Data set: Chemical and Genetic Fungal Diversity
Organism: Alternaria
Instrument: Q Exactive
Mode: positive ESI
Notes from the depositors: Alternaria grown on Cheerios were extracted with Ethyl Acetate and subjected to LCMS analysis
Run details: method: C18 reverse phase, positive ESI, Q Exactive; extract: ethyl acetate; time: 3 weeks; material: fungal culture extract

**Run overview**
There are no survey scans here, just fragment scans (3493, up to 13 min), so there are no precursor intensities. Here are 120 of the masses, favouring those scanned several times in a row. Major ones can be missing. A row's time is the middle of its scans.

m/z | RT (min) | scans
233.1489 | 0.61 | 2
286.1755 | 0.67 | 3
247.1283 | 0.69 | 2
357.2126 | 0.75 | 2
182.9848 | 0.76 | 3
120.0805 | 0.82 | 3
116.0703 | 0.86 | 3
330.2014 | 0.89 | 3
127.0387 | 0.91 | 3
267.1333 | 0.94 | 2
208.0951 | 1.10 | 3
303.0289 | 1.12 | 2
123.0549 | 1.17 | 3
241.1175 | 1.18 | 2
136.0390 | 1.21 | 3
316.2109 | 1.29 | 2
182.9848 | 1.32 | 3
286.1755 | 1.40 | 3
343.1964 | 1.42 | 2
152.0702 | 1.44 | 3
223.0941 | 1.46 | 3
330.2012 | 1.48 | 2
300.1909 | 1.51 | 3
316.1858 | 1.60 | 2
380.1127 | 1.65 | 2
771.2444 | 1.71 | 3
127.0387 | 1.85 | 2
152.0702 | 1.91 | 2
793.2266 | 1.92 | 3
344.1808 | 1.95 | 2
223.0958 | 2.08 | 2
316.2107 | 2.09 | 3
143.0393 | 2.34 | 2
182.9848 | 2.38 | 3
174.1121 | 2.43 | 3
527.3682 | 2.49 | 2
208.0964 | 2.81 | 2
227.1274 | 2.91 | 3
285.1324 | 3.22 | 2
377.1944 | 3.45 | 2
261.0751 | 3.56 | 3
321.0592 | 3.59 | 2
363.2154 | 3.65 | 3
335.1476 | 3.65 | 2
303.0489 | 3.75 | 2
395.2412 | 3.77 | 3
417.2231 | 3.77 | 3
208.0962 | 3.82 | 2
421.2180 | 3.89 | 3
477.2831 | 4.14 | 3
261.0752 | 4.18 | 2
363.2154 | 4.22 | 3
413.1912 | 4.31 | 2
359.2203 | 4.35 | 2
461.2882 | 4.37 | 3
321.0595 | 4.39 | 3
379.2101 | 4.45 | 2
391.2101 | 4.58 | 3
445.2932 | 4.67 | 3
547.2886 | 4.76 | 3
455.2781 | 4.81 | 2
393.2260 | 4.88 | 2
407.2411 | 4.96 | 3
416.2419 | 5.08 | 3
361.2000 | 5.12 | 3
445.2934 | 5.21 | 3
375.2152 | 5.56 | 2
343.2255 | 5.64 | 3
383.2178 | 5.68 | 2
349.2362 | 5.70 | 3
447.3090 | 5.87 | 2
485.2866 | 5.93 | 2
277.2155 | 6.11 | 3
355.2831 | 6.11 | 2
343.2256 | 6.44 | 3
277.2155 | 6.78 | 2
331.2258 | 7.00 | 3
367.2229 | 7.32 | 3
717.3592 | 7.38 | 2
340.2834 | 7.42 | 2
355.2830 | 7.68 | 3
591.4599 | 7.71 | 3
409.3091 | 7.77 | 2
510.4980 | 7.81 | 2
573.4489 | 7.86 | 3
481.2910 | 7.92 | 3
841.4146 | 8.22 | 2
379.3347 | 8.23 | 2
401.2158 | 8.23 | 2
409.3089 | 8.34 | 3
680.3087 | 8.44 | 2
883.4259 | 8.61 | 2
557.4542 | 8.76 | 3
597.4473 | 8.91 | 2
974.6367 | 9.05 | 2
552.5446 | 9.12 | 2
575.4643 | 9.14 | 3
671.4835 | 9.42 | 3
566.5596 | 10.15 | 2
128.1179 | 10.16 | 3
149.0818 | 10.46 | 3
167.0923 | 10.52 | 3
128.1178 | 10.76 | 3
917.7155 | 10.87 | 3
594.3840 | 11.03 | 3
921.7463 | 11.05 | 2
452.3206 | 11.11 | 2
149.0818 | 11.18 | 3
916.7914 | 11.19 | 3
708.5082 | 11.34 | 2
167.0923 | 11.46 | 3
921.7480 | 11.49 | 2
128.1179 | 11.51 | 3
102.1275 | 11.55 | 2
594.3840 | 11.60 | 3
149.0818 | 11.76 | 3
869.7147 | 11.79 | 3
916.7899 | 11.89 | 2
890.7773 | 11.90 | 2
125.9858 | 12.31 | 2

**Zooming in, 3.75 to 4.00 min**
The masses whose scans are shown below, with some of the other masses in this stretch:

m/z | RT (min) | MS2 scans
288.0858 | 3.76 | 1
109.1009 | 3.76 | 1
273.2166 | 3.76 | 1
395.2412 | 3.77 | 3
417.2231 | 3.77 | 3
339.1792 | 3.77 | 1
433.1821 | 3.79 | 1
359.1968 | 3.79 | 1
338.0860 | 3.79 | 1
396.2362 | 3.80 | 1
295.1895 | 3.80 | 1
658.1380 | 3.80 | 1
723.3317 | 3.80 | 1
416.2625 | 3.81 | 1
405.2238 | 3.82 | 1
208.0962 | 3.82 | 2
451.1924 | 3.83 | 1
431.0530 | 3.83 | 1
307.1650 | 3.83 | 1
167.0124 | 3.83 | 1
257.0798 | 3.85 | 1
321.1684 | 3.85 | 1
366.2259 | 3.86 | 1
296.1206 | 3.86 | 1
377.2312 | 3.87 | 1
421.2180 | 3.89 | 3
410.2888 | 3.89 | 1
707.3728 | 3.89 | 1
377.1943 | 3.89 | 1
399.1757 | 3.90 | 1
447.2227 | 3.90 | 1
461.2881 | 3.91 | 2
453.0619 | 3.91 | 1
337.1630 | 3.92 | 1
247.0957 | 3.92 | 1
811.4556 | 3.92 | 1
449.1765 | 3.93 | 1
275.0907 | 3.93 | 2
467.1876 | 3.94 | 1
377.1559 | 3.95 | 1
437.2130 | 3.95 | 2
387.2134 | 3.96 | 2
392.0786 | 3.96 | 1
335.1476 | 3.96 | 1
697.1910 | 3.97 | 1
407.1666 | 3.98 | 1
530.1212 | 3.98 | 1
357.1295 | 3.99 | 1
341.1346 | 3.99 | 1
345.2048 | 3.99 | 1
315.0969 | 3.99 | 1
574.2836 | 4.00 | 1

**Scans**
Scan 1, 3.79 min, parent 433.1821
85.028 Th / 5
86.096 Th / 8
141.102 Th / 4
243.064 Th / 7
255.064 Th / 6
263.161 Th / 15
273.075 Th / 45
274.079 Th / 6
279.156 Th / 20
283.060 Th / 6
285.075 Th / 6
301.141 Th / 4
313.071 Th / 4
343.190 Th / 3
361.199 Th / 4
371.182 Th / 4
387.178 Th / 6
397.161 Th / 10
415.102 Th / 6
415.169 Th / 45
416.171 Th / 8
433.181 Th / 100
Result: Losses from the precursor: 2 H2O to 397.161, CH2O2 to 387.178. By mass alone: 141.102 C7H13N2O+, 86.096 C5H12N+, 85.028 C4H5O2+. Commonly read as 86.096 (leucine or isoleucine immonium), though other structures fit. No confident formula. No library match.

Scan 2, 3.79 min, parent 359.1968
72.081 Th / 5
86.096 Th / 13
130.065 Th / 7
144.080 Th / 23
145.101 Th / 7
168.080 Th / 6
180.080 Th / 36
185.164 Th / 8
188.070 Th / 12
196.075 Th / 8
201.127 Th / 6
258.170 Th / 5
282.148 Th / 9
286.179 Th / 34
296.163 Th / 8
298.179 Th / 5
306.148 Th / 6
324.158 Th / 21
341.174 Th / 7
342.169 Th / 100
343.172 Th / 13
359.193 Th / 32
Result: C20H27N2O4+; most likely C20H26N2O4 as [M+H]+. No structure assigned. (p = 0.78).
Assigned peaks: 72.081: C4H10N+; 86.096: C5H12N+; 130.065: C9H8N+; 144.080: C10H10N+; 145.101: C11H13+; 168.080: C12H10N+; 180.080: C13H10N+; 185.164: C10H21N2O+; 188.070: C11H10NO2+; 196.075: C13H10NO+; 201.127: C14H17O+; 282.148: C18H20NO2+; 286.179: C18H24NO2+; 296.163: C19H22NO2+; 298.179: C19H24NO2+; 306.148: C20H20NO2+; 324.158: C20H22NO3+; 342.169: C20H24NO4+; 359.193: C20H27N2O4+ (precursor)
Chance of each structure for C20H26N2O4 [M+H]+: O=C(O)CCCCCCCC1NC(C(=O)O)Cc2c1[nH]c1ccccc21 (in silico), p=0.17; other, p=0.83

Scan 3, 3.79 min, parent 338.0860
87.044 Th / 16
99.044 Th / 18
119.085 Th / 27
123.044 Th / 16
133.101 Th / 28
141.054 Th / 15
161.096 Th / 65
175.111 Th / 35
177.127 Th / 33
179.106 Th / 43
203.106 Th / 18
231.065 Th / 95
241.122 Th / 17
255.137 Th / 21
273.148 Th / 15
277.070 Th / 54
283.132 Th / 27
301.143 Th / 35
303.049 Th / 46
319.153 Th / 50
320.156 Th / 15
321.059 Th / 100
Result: Tentatively alternarian acid, COc1cc(O)c(C(=O)O)c(-c2c(C)cc(C(=O)O)oc2=O)c1 or a related isomer (C15H12O8, [M+NH4]+). (p = 0.55).
Assigned peaks: 87.044: C4H7O2+; 99.044: C5H7O2+; 119.085: C9H11+; 123.044: C7H7O2+; 133.101: C10H13+; 141.054: C7H9O3+; 161.096: C11H13O+; 175.111: C12H15O+; 203.106: C13H15O2+; 231.065: C13H11O4+; 277.070: C14H13O6+; 303.049: C15H11O7+; 321.059: C15H13O8+
Chance of each structure for C15H12O8 [M+NH4]+: alternarian acid, COc1cc(O)c(C(=O)O)c(-c2c(C)cc(C(=O)O)oc2=O)c1, p=0.19; COc1cc(O)cc(-c2c(C)cc(C(=O)O)oc2=O)c1C(=O)O, p=0.06; COc1cc(O)c(C(=O)O)c(-c2c(C)cc(=O)oc2C(=O)O)c1, p=0.04; other, p=0.71

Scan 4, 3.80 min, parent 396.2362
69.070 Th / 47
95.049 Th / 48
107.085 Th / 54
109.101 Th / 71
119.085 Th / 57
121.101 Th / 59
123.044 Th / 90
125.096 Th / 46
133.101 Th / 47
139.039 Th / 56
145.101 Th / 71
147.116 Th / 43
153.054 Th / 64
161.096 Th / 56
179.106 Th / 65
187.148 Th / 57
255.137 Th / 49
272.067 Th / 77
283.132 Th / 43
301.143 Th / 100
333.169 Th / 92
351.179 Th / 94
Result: Losses from the precursor: C2H7N to 351.179. By mass alone: 153.054 C8H9O3+, 147.116 C11H15+, 145.101 C11H13+, 139.039 C7H7O3+, 133.101 C10H13+, 125.096 C8H13O+, 123.044 C7H7O2+, 121.101 C9H13+, 119.085 C9H11+, 109.101 C8H13+, 107.085 C8H11+, 95.049 C6H7O+, 69.070 C5H9+. Ranked ion formulas (unconfirmed): C21H34NO6+ 0.43. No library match.

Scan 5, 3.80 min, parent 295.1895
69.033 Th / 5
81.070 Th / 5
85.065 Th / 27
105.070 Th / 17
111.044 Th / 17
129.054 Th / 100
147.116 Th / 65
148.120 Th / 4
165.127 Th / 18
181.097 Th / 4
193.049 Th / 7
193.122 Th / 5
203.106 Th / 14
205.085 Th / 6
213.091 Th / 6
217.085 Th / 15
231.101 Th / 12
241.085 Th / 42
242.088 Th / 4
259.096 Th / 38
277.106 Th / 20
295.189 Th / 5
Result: C17H27O4+; most likely C17H26O4 as [M+H]+. No structure assigned. (p = 0.75).
Assigned peaks: 69.033: C4H5O+; 81.070: C6H9+; 85.065: C5H9O+; 105.070: C8H9+; 111.044: C6H7O2+; 129.054: C6H9O3+; 147.116: C11H15+; 165.127: C11H17O+; 193.122: C12H17O2+; 295.189: C17H27O4+ (precursor)

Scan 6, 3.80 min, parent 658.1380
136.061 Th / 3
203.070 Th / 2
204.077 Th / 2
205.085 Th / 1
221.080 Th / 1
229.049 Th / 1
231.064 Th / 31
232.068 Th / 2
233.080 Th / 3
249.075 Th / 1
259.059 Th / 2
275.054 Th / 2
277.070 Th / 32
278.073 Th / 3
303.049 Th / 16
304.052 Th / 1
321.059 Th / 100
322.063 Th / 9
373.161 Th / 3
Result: Comes out with scan 3, and together they fit one molecule, C15H12O8, as [M+NH4]+ there and [2M+NH4]+ here. That would make the ion C30H28NO16+.
Assigned peaks: 231.064: C13H11O4+; 277.070: C14H13O6+; 303.049: C15H11O7+; 321.059: C15H13O8+

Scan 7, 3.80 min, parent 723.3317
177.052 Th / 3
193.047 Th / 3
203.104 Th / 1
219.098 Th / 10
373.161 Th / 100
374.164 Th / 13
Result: Ion formula probably C38H52NaO12+. (p = 0.77).
Assigned peaks: 219.098: C11H16NaO3+; 373.161: C19H26NaO6+

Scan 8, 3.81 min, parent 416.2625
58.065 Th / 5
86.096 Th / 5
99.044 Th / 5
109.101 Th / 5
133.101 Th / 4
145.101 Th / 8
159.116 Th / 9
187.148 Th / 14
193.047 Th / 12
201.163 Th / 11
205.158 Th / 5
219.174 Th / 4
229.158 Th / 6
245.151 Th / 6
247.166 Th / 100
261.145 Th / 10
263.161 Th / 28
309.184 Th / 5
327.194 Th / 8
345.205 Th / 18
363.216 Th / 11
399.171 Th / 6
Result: C21H38NO7+; most likely C21H34O7 as [M+NH4]+. No structure assigned. Some main peaks are unassigned, so the spectrum may be mixed.

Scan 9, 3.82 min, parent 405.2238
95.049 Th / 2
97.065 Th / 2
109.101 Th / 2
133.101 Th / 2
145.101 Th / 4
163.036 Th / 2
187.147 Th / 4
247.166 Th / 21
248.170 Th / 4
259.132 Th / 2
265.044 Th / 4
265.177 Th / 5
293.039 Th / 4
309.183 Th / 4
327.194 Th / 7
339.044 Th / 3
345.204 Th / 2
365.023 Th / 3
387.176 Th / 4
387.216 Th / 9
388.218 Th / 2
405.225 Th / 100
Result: Ion formula probably C21H34NaO6+. (p = 0.90).
Assigned peaks: 95.049: C6H7O+; 97.065: C6H9O+; 109.101: C8H13+; 133.101: C10H13+; 145.101: C11H13+; 163.036: C7H8NaO3+; 187.147: C14H19+; 247.166: C14H24NaO2+; 265.177: C14H26NaO3+; 309.183: C21H25O2+; 327.194: C21H27O3+; 345.204: C21H29O4+; 405.225: C21H34NaO6+ (precursor)

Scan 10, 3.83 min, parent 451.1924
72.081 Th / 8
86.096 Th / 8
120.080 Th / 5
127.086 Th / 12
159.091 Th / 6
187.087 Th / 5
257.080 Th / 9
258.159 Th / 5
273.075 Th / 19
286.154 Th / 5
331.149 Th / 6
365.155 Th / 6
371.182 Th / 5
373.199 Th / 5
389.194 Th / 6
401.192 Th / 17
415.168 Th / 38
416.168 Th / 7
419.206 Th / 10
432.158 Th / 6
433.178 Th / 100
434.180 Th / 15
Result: By mass alone: 159.091 C10H11N2+, 127.086 C6H11N2O+, 120.080 C8H10N+, 86.096 C5H12N+, 72.081 C4H10N+. No confident formula. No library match.

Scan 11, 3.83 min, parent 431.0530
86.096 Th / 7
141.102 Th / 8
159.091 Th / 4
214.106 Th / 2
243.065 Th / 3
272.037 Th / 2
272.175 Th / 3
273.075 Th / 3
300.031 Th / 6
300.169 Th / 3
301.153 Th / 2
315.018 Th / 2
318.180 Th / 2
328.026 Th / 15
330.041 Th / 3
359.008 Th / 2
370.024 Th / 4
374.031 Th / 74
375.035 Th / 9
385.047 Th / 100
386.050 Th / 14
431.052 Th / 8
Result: C19H15N2O8S+; most likely C19H14N2O8S as [M+H]+. No structure assigned. (p = 0.77).
Assigned peaks: 300.031: C15H10NO4S+; 328.026: C16H10NO5S+; 374.031: C17H12NO7S+; 385.047: C18H13N2O6S+; 431.052: C19H15N2O8S+ (precursor)

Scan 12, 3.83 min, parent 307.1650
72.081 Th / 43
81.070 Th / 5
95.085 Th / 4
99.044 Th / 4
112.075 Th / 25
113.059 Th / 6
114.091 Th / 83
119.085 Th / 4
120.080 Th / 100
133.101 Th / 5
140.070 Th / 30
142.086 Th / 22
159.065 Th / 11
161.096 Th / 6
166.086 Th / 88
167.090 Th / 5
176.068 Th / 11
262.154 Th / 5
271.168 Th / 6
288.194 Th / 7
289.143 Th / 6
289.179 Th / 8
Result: Tentatively Acetyl-valyl-phenylalanine, CC(=O)NC(C(=O)NC(Cc1ccccc1)C(=O)O)C(C)C or a related isomer (C16H22N2O4, [M+H]+). (p = 0.53).
Assigned peaks: 72.081: C4H10N+; 81.070: C6H9+; 95.085: C7H11+; 99.044: C5H7O2+; 112.075: C6H10NO+; 113.059: C6H9O2+; 114.091: C6H12NO+; 119.085: C9H11+; 120.080: C8H10N+; 133.101: C10H13+; 140.070: C7H10NO2+; 142.086: C7H12NO2+; 159.065: C7H11O4+; 161.096: C11H13O+; 166.086: C9H12NO2+

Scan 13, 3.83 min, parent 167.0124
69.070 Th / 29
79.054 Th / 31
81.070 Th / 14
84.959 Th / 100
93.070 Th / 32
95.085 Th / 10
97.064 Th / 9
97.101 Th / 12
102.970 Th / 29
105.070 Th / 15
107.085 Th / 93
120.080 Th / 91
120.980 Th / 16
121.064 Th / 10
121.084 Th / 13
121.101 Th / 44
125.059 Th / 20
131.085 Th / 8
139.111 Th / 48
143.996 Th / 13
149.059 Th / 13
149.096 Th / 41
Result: Likely inorganic or metal-containing ion. This scan alone may not settle the call. (p = 0.78)

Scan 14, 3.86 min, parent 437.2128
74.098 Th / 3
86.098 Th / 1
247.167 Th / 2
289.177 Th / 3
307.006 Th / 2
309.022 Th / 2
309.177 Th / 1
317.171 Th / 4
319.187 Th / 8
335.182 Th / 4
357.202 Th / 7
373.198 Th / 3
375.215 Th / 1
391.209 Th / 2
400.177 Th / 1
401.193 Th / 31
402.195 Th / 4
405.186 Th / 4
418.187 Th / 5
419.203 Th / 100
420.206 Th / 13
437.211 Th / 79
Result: Losses from the precursor: H2O to 419.203, 2 H2O to 401.193. Ranked ion formulas (unconfirmed): C21H34NaO8+ 0.20. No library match.

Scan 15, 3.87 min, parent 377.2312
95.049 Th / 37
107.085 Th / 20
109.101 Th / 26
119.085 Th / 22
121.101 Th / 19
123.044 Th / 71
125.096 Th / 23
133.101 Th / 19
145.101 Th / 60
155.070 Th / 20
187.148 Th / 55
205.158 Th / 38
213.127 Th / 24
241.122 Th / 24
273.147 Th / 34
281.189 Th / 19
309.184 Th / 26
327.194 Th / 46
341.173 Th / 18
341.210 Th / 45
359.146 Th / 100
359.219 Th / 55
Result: C22H33O5+; most likely C22H32O5 as [M+H]+. No structure assigned. (p = 0.75).
Assigned peaks: 95.049: C6H7O+; 107.085: C8H11+; 109.101: C8H13+; 119.085: C9H11+; 121.101: C9H13+; 123.044: C7H7O2+; 125.096: C8H13O+; 133.101: C10H13+; 145.101: C11H13+; 155.070: C8H11O3+; 187.148: C14H19+; 205.158: C14H21O+; 213.127: C15H17O+; 273.147: C17H21O3+; 281.189: C20H25O+; 309.184: C21H25O2+; 327.194: C21H27O3+; 341.210: C22H29O3+

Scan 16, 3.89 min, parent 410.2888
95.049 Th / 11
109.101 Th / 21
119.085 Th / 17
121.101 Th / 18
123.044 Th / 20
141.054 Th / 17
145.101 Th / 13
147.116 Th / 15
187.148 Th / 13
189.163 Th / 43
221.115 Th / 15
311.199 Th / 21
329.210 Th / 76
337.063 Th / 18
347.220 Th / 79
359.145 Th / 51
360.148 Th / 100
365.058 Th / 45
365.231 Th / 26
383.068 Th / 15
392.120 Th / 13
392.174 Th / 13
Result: C23H40NO5+; most likely C23H36O5 as [M+NH4]+. No structure assigned. (p = 0.93).
Assigned peaks: 95.049: C6H7O+; 109.101: C8H13+; 119.085: C9H11+; 121.101: C9H13+; 123.044: C7H7O2+; 141.054: C7H9O3+; 145.101: C11H13+; 147.116: C11H15+; 187.148: C14H19+; 189.163: C14H21+; 311.199: C21H27O2+; 329.210: C21H29O3+; 347.220: C21H31O4+; 365.231: C21H33O5+

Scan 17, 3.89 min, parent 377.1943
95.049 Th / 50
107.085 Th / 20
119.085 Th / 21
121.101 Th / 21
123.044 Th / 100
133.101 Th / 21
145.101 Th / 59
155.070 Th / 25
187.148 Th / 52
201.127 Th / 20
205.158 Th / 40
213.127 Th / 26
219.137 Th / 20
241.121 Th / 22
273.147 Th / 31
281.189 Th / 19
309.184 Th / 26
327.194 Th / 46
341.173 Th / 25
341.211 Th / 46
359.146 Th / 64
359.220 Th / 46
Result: C21H29O6+; most likely C21H28O6 as [M+H]+. No structure assigned. (p = 0.79).
Assigned peaks: 95.049: C6H7O+; 107.085: C8H11+; 119.085: C9H11+; 121.101: C9H13+; 123.044: C7H7O2+; 133.101: C10H13+; 145.101: C11H13+; 155.070: C8H11O3+; 187.148: C14H19+; 201.127: C14H17O+; 205.158: C14H21O+; 213.127: C15H17O+; 219.137: C14H19O2+; 241.121: C16H17O2+; 273.147: C17H21O3+; 281.189: C20H25O+; 341.173: C21H25O4+

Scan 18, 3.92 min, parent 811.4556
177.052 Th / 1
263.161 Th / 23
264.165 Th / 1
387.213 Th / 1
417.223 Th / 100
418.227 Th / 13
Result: Ion formula probably C44H68NaO12+. Another ion of the same compound would help confirm this. (p = 0.76).
Assigned peaks: 263.161: C14H24NaO3+; 417.223: C22H34NaO6+

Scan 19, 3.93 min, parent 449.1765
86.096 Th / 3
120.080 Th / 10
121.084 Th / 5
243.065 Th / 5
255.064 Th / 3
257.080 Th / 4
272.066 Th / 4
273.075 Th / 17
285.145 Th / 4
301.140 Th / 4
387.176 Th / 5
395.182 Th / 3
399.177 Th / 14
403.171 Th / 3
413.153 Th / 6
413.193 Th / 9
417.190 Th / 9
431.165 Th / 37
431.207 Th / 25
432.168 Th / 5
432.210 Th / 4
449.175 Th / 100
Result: Losses from the precursor: H2O to 431.165. By mass alone: 120.080 C8H10N+, 86.096 C5H12N+. Commonly read as 120.080 (phenylalanine immonium), though other structures fit. No confident formula. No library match.

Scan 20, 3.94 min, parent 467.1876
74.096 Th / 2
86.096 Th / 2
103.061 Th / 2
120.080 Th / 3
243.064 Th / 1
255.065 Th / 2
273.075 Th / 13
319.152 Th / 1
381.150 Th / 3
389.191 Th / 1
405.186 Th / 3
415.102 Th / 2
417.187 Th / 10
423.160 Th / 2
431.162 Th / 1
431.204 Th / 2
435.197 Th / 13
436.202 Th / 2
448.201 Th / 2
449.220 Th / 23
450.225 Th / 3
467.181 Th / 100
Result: By mass alone: 120.080 C8H10N+, 86.096 C5H12N+, 74.096 C4H12N+. No confident formula. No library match.

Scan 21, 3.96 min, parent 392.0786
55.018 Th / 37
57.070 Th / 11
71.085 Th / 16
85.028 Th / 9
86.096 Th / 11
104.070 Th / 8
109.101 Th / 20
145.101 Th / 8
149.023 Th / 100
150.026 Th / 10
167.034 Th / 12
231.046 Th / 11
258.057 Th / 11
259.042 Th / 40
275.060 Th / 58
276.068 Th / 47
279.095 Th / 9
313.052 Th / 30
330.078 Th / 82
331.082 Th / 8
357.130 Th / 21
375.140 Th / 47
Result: Likely metal adduct ion. (p = 0.50)

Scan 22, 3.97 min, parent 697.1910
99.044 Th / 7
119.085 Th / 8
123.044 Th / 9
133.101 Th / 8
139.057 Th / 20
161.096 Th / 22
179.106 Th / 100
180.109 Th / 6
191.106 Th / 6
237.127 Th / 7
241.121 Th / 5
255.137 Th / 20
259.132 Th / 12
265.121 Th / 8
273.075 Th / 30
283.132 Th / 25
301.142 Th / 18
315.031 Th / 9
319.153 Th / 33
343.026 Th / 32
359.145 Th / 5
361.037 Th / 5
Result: Ranked ion formulas (unconfirmed): C26H37N2O20+ 0.56; C39H29N4O9+ 0.08. Top candidate: [M+H]+ of C26H36N2O20. Under C26H37N2O20+: assigned product ions: 319.153 C18H23O5+, 301.142 C18H21O4+, 283.132 C18H19O3+, 273.075 C15H13O5+, 265.121 C18H17O2+, 259.132 C16H19O3+, 255.137 C17H19O2+, 241.121 C16H17O2+, 237.127 C17H17O+, 191.106 C12H15O2+, 179.106 C11H15O2+, 161.096 C11H13O+, 133.101 C10H13+, 123.044 C7H7O2+, 119.085 C9H11+, 99.044 C5H7O2+. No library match.

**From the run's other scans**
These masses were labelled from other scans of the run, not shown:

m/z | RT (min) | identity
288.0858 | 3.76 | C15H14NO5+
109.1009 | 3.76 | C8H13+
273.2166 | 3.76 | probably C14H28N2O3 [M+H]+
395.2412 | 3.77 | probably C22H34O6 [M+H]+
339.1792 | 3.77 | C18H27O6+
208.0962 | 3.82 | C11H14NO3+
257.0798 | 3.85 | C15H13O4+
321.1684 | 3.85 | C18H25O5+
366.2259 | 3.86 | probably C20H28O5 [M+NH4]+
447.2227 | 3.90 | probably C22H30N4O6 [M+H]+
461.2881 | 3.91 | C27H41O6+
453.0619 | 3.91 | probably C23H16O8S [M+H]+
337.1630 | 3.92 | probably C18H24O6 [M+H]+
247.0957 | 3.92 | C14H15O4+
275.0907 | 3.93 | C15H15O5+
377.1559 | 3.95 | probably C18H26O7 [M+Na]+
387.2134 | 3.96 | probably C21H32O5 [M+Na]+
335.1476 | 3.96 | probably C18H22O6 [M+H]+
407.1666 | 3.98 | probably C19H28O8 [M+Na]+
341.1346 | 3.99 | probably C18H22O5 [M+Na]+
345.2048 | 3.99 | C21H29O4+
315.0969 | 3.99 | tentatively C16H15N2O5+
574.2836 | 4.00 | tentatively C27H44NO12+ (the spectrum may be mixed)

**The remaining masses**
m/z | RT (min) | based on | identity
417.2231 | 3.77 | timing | probably [M+Na]+ of the molecule that gives 395.2412 (C22H34O6)
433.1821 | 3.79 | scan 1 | unassigned
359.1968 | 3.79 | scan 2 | probably C20H26N2O4 [M+H]+
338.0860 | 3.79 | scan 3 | tentatively alternarian acid or an isomer, C15H12O8 [M+NH4]+
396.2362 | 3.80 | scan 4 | unassigned
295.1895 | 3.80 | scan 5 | probably C17H26O4 [M+H]+
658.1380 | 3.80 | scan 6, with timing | probably [2M+NH4]+ of the molecule that gives 338.0860 (tentatively alternarian acid or an isomer)
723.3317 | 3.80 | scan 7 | tentatively C38H52NaO12+
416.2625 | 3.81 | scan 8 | probably C21H34O7 [M+NH4]+ (the spectrum may be mixed)
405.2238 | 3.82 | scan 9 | tentatively C21H34NaO6+
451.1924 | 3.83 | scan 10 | unassigned
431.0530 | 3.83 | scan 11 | probably C19H14N2O8S [M+H]+
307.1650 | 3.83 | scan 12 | tentatively Acetyl-valyl-phenylalanine or an isomer, C16H22N2O4 [M+H]+
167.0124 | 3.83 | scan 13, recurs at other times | probably an inorganic or metal-containing ion (perhaps background, or a peak's tail)
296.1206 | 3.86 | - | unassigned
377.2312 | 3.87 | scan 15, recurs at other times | probably C22H32O5 [M+H]+ (perhaps background, or a peak's tail)
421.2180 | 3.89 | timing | probably [M+Na]+ of the molecule that gives 416.2625 (C21H34O7)
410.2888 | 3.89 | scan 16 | probably C23H36O5 [M+NH4]+
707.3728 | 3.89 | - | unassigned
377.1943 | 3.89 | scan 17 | probably C21H28O6 [M+H]+
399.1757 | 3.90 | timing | probably [M+Na]+ of the molecule that gives 377.1943 (C21H28O6)
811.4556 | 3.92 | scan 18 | tentatively C44H68NaO12+
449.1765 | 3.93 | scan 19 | unassigned
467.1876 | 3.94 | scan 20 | unassigned
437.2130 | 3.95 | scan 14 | unassigned
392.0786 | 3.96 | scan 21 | probably a metal adduct ion
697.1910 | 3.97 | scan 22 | unassigned
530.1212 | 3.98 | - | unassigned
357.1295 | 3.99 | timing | probably [M+Na]+ of the molecule that gives 335.1476 (C18H22O6)

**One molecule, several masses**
- At 3.77 min, 2 masses probably come from one molecule, C22H34O6: 395.2412 [M+H]+ and 417.2231 [M+Na]+.
- At 3.79 min, 2 masses probably come from one molecule, tentatively alternarian acid or an isomer (C15H12O8): 338.0860 [M+NH4]+ and 658.1380 [2M+NH4]+.
- At 3.81 min, 2 masses probably come from one molecule, C21H34O7: 416.2625 [M+NH4]+ and 421.2180 [M+Na]+.
- At 3.89 min, 2 masses probably come from one molecule, C21H28O6: 377.1943 [M+H]+ and 399.1757 [M+Na]+.
- At 3.96 min, 2 masses probably come from one molecule, C18H22O6: 335.1476 [M+H]+ and 357.1295 [M+Na]+.